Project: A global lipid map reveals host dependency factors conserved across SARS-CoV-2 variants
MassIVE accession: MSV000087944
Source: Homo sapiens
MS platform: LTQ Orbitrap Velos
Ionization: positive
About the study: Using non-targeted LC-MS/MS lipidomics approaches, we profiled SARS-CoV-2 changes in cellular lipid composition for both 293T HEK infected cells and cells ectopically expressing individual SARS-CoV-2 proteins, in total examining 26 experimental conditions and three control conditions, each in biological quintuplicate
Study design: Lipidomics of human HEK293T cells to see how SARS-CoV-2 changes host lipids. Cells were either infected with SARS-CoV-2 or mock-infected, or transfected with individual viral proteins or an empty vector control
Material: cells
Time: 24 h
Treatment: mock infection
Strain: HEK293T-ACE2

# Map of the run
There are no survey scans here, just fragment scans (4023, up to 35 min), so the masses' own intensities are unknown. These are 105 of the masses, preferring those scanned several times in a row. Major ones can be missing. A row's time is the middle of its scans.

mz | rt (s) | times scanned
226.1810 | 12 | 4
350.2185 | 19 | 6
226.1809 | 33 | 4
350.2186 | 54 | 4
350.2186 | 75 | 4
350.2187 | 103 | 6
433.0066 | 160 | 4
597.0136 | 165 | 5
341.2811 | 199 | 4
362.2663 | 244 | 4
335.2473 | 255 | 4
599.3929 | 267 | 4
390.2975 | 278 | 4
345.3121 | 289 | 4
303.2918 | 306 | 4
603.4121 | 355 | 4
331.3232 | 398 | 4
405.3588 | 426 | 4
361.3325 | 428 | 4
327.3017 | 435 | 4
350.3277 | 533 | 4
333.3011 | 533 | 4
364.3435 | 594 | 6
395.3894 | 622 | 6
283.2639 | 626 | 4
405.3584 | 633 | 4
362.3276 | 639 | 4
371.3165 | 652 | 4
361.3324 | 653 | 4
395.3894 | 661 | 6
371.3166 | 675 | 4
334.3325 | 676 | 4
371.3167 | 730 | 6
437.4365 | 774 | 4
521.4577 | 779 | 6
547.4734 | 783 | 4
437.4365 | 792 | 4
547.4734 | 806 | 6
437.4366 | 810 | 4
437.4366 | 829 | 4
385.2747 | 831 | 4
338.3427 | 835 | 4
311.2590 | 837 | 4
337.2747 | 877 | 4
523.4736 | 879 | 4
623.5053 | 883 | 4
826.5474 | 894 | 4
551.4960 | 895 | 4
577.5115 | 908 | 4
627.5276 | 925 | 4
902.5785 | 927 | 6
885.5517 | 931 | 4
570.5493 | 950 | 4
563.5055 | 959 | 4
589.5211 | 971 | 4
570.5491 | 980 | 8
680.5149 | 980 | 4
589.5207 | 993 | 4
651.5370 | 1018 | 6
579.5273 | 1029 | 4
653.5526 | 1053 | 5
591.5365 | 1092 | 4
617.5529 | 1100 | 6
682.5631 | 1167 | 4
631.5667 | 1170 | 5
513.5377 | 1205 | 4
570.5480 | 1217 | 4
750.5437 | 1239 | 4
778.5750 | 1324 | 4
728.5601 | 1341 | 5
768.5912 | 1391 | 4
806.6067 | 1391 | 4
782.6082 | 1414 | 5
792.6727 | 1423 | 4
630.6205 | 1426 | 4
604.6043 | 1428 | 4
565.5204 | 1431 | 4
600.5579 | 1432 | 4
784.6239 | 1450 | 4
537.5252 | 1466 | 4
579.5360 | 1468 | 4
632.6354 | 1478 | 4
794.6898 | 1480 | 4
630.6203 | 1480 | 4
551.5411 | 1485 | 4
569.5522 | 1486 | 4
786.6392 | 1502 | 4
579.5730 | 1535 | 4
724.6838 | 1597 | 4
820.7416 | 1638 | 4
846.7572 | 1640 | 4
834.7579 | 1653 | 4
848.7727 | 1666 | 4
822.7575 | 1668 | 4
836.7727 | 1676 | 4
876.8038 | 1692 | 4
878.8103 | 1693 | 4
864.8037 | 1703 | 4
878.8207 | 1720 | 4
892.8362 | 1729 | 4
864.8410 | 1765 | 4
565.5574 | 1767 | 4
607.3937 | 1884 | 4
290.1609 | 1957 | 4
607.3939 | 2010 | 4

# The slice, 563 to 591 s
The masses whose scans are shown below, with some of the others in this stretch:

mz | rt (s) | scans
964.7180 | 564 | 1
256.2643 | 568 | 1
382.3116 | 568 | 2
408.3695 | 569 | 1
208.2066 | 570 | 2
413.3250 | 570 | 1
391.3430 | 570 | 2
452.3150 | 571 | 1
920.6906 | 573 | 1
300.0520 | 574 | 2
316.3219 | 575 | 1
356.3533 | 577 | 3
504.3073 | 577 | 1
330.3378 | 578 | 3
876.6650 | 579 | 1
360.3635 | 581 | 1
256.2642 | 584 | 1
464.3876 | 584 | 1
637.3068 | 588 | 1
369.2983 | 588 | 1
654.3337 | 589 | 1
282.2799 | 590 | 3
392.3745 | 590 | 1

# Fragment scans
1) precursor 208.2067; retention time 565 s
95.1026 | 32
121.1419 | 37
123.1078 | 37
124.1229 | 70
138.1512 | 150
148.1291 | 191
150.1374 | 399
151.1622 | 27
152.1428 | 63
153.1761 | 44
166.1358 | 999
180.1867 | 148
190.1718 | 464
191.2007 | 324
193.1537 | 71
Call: Best ion formula, uncertain: C14H26N+. Much of the strong signal is not assigned to this ion.

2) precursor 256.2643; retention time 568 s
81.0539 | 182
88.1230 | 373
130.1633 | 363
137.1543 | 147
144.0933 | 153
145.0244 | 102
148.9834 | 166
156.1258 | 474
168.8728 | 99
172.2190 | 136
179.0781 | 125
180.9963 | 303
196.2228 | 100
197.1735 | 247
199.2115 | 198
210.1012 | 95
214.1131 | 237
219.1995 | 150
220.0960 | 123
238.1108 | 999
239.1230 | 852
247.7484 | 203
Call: Best ion formula, uncertain: C16H34NO+. Much of the strong signal is not assigned to this ion.

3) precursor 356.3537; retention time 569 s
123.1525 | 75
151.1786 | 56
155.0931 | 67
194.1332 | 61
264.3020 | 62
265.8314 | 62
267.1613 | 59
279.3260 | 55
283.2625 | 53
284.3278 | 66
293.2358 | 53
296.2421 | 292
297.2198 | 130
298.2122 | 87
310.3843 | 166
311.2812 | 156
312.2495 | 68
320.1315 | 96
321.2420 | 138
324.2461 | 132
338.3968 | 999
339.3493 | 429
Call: Best ion formula, uncertain: C22H46NO2+.

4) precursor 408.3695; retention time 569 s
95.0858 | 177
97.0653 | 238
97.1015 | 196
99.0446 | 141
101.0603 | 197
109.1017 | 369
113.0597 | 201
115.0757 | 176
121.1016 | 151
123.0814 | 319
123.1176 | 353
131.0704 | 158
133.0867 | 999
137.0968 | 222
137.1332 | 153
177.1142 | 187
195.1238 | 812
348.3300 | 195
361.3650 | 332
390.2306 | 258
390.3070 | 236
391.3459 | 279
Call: Best ion formula, uncertain: C22H50NO5+. A better scan would help confirm this. Estimated probability 0.63.
Peaks: 95.0858 C7H11+; 97.0653 C6H9O+; 97.1015 C7H13+; 99.0446 C5H7O2+; 101.0603 C5H9O2+; 109.1017 C8H13+; 113.0597 C6H9O2+; 115.0757 C6H11O2+; 121.1016 C9H13+; 123.0814 C8H11O+; 123.1176 C9H15+; 131.0704 C6H11O3+; 137.0968 C9H13O+; 137.1332 C10H17+; 195.1238 C8H19O5+
Possible structures for C22H46O5 [M+NH4]+ (probability): 2-[2-[2-(2-tetradecoxyethoxy)ethoxy]ethoxy]ethanol, CCCCCCCCCCCCCCOCCOCCOCCOCCO (31%); not listed (69%)

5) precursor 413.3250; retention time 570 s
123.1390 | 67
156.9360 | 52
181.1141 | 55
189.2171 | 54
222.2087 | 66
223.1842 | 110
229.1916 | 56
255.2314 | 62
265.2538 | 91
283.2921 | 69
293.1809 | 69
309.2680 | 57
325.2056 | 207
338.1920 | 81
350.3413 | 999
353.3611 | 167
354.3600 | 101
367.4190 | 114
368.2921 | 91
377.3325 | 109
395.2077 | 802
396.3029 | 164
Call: Composition C22H46NaO5+; not identified further. Another ion of the same compound would help confirm this.

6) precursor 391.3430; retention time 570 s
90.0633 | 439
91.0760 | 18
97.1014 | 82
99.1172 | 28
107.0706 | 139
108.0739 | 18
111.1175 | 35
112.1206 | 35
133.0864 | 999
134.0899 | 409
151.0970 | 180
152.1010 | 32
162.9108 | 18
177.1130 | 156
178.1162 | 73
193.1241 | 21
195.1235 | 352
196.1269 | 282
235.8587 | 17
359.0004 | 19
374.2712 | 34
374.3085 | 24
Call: Tentatively 2-[2-[2-(2-tetradecoxyethoxy)ethoxy]ethoxy]ethanol, CCCCCCCCCCCCCCOCCOCCOCCOCCO or a related isomer (C22H46O5, [M+H]+). Estimated probability 0.53. Likely class: Organooxygen compounds.
Peaks: 97.1014 C7H13+; 107.0706 C4H11O3+; 151.0970 C6H15O4+; 195.1235 C8H19O5+

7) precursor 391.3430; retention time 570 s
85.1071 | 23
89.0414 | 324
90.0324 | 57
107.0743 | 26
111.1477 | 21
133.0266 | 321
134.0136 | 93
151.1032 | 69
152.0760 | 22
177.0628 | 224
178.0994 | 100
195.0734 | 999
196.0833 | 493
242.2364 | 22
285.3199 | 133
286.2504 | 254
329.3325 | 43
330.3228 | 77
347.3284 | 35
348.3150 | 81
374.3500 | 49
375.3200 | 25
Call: Composition C22H47O5+; not identified further. A better scan would help confirm this. Much of the strong signal is not assigned to this ion.

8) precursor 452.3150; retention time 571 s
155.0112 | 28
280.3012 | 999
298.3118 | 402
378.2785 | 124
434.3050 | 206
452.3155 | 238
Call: Tentatively the lipid LPE O-17:1 (C22H46NO6P, [M+H]+). A better scan would help confirm this. Estimated probability 0.58.
Peaks: 280.3012 C19H38N+; 298.3118 C19H40NO+; 378.2785 C19H41NO4P+ (C3H6O2 lost); 434.3050 C22H45NO5P+ (H2O lost); 452.3155 precursor

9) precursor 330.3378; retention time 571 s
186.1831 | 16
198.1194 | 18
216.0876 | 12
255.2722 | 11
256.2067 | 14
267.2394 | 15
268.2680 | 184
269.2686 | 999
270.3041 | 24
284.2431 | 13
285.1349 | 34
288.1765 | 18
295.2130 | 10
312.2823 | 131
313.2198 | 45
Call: Best ion formula, uncertain: C20H44NO2+. A better scan would help confirm this. Much of the strong signal is not assigned to this ion.

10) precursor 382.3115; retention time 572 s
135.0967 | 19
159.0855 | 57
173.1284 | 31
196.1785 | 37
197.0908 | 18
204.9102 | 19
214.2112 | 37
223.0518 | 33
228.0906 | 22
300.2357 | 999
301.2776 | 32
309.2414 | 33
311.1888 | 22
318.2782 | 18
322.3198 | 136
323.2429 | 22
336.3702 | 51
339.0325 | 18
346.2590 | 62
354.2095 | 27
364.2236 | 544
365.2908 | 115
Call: Best ion formula, uncertain: C26H40NO+. Much of the strong signal is not assigned to this ion.

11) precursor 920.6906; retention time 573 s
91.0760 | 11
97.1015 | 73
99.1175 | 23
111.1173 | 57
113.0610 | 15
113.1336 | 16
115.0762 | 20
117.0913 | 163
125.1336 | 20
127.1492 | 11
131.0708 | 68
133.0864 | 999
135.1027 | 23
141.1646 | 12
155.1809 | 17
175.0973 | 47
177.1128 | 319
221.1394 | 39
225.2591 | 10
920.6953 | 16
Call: Likely formula C46H94O16 ([M+NH4]+, ion C46H98NO16+). Estimated probability 0.81.
Peaks: 97.1015 C7H13+; 111.1173 C8H15+; 117.0913 C6H13O2+; 131.0708 C6H11O3+; 133.0864 C6H13O3+; 175.0973 C8H15O4+; 177.1128 C8H17O4+; 920.6953 precursor
Possible structures for C46H94O16 [M+NH4]+ (probability): CCCCCCCCCCCCCCCCOCCOCCOCCOCCOCCOCCOCCOCCOCCOCCOCCOCCOCCOCCOCCO (45%); not listed (55%)

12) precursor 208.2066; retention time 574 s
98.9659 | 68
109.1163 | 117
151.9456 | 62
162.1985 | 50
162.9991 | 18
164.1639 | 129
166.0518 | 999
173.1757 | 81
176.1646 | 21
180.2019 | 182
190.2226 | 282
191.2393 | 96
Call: Best ion formula, uncertain: C14H26N+. Much of the strong signal is not assigned to this ion.

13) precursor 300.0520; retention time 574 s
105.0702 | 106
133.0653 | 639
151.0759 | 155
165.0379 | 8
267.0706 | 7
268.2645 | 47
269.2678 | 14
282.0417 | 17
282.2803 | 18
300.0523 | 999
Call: Fragments with one fitting formula: 105.0702 C8H9+. Formula candidates: C10H15NNaO6S+ 0.21.

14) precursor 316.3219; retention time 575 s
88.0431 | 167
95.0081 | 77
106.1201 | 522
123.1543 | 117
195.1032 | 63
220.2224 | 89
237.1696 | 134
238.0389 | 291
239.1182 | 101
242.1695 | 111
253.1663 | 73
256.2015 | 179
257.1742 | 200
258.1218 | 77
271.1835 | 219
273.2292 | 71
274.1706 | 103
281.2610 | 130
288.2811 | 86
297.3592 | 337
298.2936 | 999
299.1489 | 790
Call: Best ion formula, uncertain: C19H42NO2+. Much of the strong signal is not assigned to this ion.

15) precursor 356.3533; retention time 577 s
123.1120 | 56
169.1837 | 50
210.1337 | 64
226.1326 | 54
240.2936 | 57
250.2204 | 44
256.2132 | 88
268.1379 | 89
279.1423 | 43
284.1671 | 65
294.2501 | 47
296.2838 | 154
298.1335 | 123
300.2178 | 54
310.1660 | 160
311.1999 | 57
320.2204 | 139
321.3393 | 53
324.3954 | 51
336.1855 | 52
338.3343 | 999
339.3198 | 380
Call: Best ion formula, uncertain: C22H46NO2+.

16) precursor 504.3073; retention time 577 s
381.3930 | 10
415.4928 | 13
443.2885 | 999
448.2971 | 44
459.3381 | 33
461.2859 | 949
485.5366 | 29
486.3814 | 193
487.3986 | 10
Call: Best ion formula, uncertain: C23H48NNaO7P+. A better scan would help confirm this.

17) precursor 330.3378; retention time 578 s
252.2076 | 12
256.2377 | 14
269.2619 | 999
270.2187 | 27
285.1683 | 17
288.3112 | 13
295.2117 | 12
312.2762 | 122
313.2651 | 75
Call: Best ion formula, uncertain: C20H44NO2+. Much of the strong signal is not assigned to this ion.

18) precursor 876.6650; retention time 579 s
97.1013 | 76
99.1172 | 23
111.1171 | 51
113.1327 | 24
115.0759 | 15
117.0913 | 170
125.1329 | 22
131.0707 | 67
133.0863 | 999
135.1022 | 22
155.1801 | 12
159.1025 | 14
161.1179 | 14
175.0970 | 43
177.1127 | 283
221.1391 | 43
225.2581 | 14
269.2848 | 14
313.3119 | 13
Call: Likely formula C44H90O15 ([M+NH4]+, ion C44H94NO15+). Estimated probability 0.84. Likely class: Organooxygen compounds.
Peaks: 97.1013 C7H13+; 111.1171 C8H15+; 117.0913 C6H13O2+; 131.0707 C6H11O3+; 133.0863 C6H13O3+; 175.0970 C8H15O4+; 177.1127 C8H17O4+; 221.1391 C10H21O5+
Possible structures for C44H90O15 [M+NH4]+ (probability): CCCCCCCCCCCCCCCCOCCOCCOCCOCCOCCOCCOCCOCCOCCOCCOCCOCCOCCOCCO (48%); not listed (52%)

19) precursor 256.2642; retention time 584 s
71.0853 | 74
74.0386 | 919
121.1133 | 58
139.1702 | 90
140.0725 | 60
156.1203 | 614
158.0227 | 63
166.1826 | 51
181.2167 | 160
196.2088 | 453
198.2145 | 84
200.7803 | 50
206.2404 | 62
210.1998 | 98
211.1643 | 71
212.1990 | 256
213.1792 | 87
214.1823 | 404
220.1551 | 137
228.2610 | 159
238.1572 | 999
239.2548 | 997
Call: Best ion formula, uncertain: C16H34NO+. Much of the strong signal is not assigned to this ion.

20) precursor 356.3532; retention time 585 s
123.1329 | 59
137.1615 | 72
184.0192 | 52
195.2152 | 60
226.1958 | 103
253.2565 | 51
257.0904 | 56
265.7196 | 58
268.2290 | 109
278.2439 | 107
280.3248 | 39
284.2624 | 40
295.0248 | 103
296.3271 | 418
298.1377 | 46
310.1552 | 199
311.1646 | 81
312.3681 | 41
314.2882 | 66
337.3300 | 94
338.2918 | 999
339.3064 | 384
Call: Best ion formula, uncertain: C22H46NO2+. Much of the strong signal is not assigned to this ion.

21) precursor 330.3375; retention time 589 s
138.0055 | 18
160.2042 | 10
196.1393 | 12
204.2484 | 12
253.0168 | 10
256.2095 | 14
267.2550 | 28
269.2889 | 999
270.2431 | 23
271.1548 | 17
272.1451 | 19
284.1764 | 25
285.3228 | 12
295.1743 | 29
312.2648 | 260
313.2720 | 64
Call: Best ion formula, uncertain: C20H44NO2+. Much of the strong signal is not assigned to this ion.

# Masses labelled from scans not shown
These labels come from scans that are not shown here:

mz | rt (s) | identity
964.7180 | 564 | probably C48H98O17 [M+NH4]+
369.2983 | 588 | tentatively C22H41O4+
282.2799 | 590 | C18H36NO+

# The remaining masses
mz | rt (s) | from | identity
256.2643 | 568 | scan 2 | tentatively C16H34NO+ (the spectrum may be mixed)
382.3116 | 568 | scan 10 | tentatively C26H40NO+ (the spectrum may be mixed)
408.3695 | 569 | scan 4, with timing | probably [M+NH4]+ of the molecule that gives 391.3430 (C22H46O5), usually a lab contaminant
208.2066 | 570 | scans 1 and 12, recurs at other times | tentatively C14H26N+ (the spectrum may be mixed) (perhaps background, or a peak's tail)
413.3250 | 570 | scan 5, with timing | probably [M+Na]+ of the molecule that gives 391.3430 (C22H46O5), usually a lab contaminant
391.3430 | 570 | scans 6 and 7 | tentatively 2-[2-[2-(2-tetradecoxyethoxy)ethoxy]ethoxy]ethanol or an isomer, C22H46O5 [M+H]+, usually a lab contaminant
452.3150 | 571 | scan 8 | tentatively LPE O-17:1, C22H46NO6P [M+H]+
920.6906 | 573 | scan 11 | probably C46H94O16 [M+NH4]+
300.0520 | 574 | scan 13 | unlabelled
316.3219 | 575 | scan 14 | tentatively C19H42NO2+ (the spectrum may be mixed)
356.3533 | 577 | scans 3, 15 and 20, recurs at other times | tentatively C22H46NO2+ (perhaps background, or a peak's tail)
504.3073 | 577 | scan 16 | tentatively C23H48NNaO7P+
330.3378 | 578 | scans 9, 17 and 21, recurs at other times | tentatively C20H44NO2+ (the spectrum may be mixed) (perhaps background, or a peak's tail)
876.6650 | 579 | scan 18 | probably C44H90O15 [M+NH4]+
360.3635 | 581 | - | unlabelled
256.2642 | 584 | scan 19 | tentatively C16H34NO+ (the spectrum may be mixed)
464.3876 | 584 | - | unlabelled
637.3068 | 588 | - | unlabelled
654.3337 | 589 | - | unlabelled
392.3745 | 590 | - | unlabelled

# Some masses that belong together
- At 570 s, 3 masses probably come from one molecule, tentatively 2-[2-[2-(2-tetradecoxyethoxy)ethoxy]ethoxy]ethanol or an isomer (C22H46O5), usually a lab contaminant: 391.3430 [M+H]+, 413.3250 [M+Na]+ and 408.3695 [M+NH4]+.